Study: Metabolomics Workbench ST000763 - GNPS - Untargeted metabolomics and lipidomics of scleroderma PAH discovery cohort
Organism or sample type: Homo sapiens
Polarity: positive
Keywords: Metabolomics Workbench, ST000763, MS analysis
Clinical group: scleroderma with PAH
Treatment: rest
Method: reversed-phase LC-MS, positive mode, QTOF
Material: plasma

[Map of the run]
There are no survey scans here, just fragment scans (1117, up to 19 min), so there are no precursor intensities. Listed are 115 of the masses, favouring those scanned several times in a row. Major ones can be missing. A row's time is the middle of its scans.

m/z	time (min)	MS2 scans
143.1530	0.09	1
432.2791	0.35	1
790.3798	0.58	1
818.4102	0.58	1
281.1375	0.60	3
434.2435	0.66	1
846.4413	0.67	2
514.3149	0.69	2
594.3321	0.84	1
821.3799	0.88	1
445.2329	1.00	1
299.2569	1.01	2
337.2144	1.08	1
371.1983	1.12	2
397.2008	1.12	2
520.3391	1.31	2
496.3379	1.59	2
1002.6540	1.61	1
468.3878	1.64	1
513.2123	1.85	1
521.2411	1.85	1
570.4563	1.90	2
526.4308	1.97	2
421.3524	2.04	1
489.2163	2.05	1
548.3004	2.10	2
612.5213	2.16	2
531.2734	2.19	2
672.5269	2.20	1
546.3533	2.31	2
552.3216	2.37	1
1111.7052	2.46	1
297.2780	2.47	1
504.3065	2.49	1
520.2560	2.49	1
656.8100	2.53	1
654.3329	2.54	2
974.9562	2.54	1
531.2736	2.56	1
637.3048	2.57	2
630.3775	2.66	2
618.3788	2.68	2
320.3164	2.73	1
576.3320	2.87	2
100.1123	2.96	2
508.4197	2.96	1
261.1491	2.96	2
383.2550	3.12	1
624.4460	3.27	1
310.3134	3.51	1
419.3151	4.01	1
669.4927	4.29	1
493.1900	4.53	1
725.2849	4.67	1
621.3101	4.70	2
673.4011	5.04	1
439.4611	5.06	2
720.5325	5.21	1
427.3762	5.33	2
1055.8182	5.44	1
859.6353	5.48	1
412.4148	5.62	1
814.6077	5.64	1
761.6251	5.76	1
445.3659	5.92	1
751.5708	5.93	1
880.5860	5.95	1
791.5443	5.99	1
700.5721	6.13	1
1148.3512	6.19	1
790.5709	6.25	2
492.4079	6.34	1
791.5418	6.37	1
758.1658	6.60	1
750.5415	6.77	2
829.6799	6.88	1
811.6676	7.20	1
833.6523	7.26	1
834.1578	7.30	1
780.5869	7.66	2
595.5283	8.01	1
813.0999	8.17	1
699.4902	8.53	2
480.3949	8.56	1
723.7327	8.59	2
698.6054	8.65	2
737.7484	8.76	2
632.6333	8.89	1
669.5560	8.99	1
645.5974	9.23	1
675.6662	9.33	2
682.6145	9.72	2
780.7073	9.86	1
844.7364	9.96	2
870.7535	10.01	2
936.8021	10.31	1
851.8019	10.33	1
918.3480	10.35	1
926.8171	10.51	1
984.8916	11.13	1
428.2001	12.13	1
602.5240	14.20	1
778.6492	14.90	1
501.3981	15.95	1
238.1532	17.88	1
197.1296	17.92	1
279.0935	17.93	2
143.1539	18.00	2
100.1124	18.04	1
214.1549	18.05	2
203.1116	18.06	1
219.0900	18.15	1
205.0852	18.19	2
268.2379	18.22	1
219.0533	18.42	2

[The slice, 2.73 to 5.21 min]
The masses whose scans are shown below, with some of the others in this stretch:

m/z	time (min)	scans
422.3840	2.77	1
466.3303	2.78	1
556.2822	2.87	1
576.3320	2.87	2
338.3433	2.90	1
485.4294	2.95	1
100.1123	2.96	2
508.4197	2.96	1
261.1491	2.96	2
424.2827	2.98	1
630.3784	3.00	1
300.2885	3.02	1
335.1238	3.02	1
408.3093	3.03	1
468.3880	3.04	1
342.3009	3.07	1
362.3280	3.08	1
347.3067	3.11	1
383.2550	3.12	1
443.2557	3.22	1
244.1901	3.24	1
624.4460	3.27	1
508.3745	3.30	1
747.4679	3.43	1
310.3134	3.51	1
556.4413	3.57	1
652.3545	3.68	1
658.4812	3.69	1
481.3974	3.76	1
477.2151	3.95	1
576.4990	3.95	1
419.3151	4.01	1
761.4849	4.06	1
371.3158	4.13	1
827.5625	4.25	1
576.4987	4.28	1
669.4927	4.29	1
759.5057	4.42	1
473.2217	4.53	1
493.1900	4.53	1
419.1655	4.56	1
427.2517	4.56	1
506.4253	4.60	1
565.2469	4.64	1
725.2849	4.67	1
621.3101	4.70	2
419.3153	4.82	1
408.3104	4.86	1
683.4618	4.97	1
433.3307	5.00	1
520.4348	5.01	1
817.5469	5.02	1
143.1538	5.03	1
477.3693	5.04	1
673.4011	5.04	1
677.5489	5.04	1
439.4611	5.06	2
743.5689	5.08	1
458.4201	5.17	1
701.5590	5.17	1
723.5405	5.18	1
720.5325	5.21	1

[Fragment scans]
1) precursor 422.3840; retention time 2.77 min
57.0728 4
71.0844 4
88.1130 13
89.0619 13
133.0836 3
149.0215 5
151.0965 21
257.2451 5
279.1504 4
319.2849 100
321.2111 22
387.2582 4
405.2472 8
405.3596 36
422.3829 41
Likely formula C23H48O5 ([M+NH4]+, ion C23H52NO5+).
Peaks: 151.0965 C6H15O4+; 319.2849 C18H39O4+; 405.3596 C23H49O5+ (NH3 lost); 422.3829 C23H52NO5+ (precursor)

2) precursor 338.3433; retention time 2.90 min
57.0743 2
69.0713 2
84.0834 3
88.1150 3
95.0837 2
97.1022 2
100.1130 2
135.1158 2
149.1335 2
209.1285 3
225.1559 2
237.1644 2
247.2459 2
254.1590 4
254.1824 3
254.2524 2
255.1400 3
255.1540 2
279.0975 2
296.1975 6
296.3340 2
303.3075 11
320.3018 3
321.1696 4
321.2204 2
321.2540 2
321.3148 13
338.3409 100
Ion formula probably C22H44NO+.

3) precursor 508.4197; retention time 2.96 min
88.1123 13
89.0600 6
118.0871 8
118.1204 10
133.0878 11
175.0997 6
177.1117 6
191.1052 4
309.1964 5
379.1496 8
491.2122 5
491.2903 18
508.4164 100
By mass alone: 118.0871 C5H12NO2+, 89.0600 C4H9O2+, 88.1123 C5H14N+. Often a marker: 89.0600 (polyethylene glycol unit); isomers are possible.

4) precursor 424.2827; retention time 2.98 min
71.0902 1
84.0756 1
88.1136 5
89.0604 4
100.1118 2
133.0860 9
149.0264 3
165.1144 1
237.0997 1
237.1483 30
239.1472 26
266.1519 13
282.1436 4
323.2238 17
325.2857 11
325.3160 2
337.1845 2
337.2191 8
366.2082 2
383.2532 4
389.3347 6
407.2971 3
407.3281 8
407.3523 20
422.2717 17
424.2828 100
By mass alone: 100.1118 C6H14N+, 89.0604 C4H9O2+.

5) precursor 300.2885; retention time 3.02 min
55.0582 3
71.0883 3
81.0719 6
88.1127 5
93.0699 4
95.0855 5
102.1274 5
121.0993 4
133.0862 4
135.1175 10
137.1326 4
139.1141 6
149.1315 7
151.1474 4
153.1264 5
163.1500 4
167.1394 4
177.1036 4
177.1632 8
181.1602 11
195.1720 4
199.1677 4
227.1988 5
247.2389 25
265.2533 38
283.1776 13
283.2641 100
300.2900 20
Probably FA 18:1, C18H34O2, as [M+NH4]+. This scan alone may not settle the call.
Peaks: 95.0855 C7H11+; 135.1175 C10H15+; 149.1315 C11H17+; 153.1264 C10H17O+; 265.2533 C18H33O+ (H2O + NH3 lost); 283.2641 C18H35O2+ (NH3 lost); 300.2900 C18H38NO2+ (precursor)

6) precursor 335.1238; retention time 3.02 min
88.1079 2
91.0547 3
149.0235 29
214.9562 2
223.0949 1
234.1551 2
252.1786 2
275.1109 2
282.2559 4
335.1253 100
Likely Benzyl butyl phthalate, CCCCOC(=O)c1ccccc1C(=O)OCc1ccccc1 or a close isomer (C19H20O4, [M+Na]+). Likely class: Benzene and substituted derivatives. This ion alone may not settle the call.
Peaks: 91.0547 C7H7+; 149.0235 C8H5O3+; 335.1253 C19H20NaO4+ (precursor)

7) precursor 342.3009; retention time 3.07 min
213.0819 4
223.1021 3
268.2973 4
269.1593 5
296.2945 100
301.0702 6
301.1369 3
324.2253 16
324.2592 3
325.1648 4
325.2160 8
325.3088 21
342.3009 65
Tentative formulas, best first: C20H40NO3+ 0.50. The first would be C20H39NO3 as [M+H]+.

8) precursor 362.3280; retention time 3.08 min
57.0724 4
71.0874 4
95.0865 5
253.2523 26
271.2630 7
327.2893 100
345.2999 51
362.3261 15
Probably MG 17:0, C20H40O4, as [M+NH4]+.
Peaks: 95.0865 C7H11+; 253.2523 C17H33O+; 271.2630 C17H35O2+ (C3H9NO2 lost); 327.2893 C20H39O3+ (H2O + NH3 lost); 345.2999 C20H41O4+ (NH3 lost); 362.3261 C20H44NO4+ (precursor)

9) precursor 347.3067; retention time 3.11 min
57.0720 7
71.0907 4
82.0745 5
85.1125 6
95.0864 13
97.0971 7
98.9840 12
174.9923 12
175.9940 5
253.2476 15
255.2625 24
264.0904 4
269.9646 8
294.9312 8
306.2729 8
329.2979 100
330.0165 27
Ion formula probably C20H44O2P+. This scan alone may not settle the call.

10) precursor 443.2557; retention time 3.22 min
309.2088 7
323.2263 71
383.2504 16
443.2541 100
Tentative formulas, best first: C22H39N2O5S+ 0.20.

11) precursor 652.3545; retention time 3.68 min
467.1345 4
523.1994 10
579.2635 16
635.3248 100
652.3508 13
Ion formula probably C34H56NO7P2+.
Peaks: 523.1994 C26H37O7P2+; 579.2635 C30H45O7P2+ (C4H11N lost); 635.3248 C34H53O7P2+ (NH3 lost); 652.3508 C34H56NO7P2+ (precursor)

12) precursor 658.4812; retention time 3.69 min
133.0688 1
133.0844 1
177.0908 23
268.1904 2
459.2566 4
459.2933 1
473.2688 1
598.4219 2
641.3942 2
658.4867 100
Tentative formulas, best first: C35H68N3O6S+ 0.11.

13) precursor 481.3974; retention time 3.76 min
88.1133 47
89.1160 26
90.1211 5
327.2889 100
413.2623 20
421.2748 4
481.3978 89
Ion formula probably C28H53N2O4+. This ion alone may not settle the call.
Peaks: 88.1133 C5H14N+; 327.2889 C20H39O3+; 481.3978 C28H53N2O4+ (precursor)

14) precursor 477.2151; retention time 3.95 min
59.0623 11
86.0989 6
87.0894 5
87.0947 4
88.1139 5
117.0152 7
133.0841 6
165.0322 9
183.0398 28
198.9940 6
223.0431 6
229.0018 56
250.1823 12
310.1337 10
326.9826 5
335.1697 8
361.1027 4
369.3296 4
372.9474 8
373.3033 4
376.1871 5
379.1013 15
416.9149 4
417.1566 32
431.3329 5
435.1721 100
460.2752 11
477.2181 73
Ion formula probably C22H39O7P2+.
Peaks: 165.0322 C5H10O4P+; 229.0018 C5H11O6P2+; 417.1566 C19H31O6P2+ (C3H8O lost); 435.1721 C19H33O7P2+ (C3H6 lost); 477.2181 C22H39O7P2+ (precursor)

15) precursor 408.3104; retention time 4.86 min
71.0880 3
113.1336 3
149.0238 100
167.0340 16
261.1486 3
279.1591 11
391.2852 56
Likely formula C24H38O4 ([M+NH4]+, ion C24H42NO4+). Likely class: Benzene and substituted derivatives.
Peaks: 149.0238 C8H5O3+; 167.0340 C8H7O4+; 279.1591 C16H23O4+; 391.2852 C24H39O4+ (NH3 lost)

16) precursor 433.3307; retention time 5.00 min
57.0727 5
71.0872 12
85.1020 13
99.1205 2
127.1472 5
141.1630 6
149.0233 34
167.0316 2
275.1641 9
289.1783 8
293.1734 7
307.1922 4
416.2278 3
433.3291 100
Likely formula C27H44O4 ([M+H]+, ion C27H45O4+). Likely class: Benzene and substituted derivatives.
Peaks: 85.1020 C6H13+; 127.1472 C9H19+; 141.1630 C10H21+; 149.0233 C8H5O3+; 275.1641 C17H23O3+; 289.1783 C18H25O3+; 293.1734 C17H25O4+; 307.1922 C18H27O4+; 433.3291 C27H45O4+ (precursor)

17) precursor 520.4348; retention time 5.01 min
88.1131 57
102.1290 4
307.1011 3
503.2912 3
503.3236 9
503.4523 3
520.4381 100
Ion formula probably C30H59NNaO4+. This ion alone may not settle the call.
Peaks: 88.1131 C5H14N+; 102.1290 C6H16N+; 520.4381 C30H59NNaO4+ (precursor)

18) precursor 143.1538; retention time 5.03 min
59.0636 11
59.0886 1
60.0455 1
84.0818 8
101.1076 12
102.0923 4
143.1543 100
Likely formula C8H18N2 ([M+H]+, ion C8H19N2+). Likely class: Organonitrogen compounds.
Possible structures for C8H18N2 [M+H]+ (probability): N,N'-di(propan-2-yl)ethene-1,2-diamine, CC(C)NC=CNC(C)C (6%); N,N'-di(propan-2-yl)ethanimidamide, CC(=NC(C)C)NC(C)C (6%); none of these (88%)
Peaks: 84.0818 C5H10N+ (C3H9N lost); 101.1076 C5H13N2+ (C3H6 lost); 143.1543 C8H19N2+ (precursor)

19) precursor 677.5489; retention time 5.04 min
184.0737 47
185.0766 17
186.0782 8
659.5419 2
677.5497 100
Probably SM 32:1;O2, C37H75N2O6P, as [M+H]+. The selected precursor is its M+2 isotope peak.

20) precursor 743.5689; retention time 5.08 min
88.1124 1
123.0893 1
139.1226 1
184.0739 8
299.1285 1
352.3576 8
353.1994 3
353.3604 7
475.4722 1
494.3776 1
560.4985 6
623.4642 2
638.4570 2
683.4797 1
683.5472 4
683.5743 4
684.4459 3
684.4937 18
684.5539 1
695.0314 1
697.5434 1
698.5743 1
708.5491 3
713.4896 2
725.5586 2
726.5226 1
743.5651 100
Losses from the precursor: H2O to 725.5586, C2H4O2 to 683.5472. By mass alone: 88.1124 C5H14N+.

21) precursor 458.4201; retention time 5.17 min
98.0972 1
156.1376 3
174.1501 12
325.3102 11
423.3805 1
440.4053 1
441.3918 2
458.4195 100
Ion formula C27H56NO4+; adduct and structure open. Likely class: Fatty Acyls.
Peaks: 98.0972 C6H12N+; 156.1376 C9H18NO+; 174.1501 C9H20NO2+; 325.3102 C21H41O2+; 441.3918 C27H53O4+ (NH3 lost); 458.4195 C27H56NO4+ (precursor)

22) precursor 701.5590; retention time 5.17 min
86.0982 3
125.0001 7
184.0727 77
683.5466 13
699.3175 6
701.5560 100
Level 3: SM 34:2;O2 | C39H77N2O6P | [M+H]+. Only the total of carbons and double bonds is known.
Peaks: 125.0001 C2H6O4P+; 184.0727 C5H15NO4P+; 683.5466 C39H76N2O5P+ (H2O lost); 701.5560 C39H78N2O6P+ (precursor)

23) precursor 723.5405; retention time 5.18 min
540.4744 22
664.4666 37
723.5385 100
Comes out with scan 22, and together they fit one molecule, C39H77N2O6P, as [M+H]+ there and [M+Na]+ here. So this ion is probably C39H77N2NaO6P+.
Peaks: 664.4666 C36H68NNaO6P+ (C3H9N lost); 723.5385 C39H77N2NaO6P+ (precursor)

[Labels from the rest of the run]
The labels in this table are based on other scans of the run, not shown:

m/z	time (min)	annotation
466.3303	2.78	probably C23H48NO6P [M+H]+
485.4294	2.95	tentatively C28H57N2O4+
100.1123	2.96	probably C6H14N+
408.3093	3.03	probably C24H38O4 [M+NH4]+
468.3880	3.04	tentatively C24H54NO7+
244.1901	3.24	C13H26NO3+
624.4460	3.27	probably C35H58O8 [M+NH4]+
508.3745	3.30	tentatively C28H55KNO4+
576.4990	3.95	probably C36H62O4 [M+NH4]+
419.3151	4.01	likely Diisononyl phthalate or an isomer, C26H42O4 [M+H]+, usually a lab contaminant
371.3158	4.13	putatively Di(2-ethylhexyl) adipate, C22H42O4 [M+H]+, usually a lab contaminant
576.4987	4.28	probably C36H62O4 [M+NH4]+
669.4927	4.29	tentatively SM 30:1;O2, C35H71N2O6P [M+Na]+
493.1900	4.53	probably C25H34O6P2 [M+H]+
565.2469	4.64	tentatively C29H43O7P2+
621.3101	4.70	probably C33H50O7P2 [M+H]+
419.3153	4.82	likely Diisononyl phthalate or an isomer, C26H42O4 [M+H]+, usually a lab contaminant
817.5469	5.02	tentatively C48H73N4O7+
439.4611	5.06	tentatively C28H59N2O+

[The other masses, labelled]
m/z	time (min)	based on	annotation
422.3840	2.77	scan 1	probably C23H48O5 [M+NH4]+
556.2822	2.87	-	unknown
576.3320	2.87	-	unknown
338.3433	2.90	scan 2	tentatively C22H44NO+
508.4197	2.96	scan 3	unknown
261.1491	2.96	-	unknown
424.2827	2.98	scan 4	unknown
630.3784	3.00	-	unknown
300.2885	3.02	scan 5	likely FA 18:1, C18H34O2 [M+NH4]+
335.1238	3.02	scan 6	likely Benzyl butyl phthalate or an isomer, C19H20O4 [M+Na]+, usually a lab contaminant
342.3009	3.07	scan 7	unknown
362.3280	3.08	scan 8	likely MG 17:0, C20H40O4 [M+NH4]+
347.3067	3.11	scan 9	tentatively C20H44O2P+
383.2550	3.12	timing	probably [M+K]+ of the molecule that gives 362.3280 (likely MG 17:0)
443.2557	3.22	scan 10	unknown
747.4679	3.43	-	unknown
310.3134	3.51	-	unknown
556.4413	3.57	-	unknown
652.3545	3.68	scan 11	tentatively C34H56NO7P2+
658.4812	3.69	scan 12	unknown
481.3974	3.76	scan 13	tentatively C28H53N2O4+
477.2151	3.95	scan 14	tentatively C22H39O7P2+
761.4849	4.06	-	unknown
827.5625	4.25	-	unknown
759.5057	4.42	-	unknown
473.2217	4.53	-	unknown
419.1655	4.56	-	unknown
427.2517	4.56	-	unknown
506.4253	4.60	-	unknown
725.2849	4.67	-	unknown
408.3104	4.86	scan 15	probably C24H38O4 [M+NH4]+
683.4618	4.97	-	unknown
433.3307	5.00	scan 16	probably C27H44O4 [M+H]+
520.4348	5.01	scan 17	tentatively C30H59NNaO4+
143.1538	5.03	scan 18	probably C8H18N2 [M+H]+
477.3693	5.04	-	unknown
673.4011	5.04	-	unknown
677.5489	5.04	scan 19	perhaps an isotope peak of C37H76N2O6P+
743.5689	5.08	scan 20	unknown
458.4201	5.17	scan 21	C27H56NO4+
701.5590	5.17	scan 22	SM 34:2;O2, C39H77N2O6P [M+H]+
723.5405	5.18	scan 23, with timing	probably [M+Na]+ of the molecule that gives 701.5590 (SM 34:2;O2)
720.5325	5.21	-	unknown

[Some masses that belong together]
- At 3.08 min, 2 masses probably come from one molecule, likely MG 17:0 (C20H40O4): 362.3280 [M+NH4]+ and 383.2550 [M+K]+.
- At 5.17 min, 2 masses probably come from one molecule, SM 34:2;O2 (C39H77N2O6P): 701.5590 [M+H]+ and 723.5405 [M+Na]+.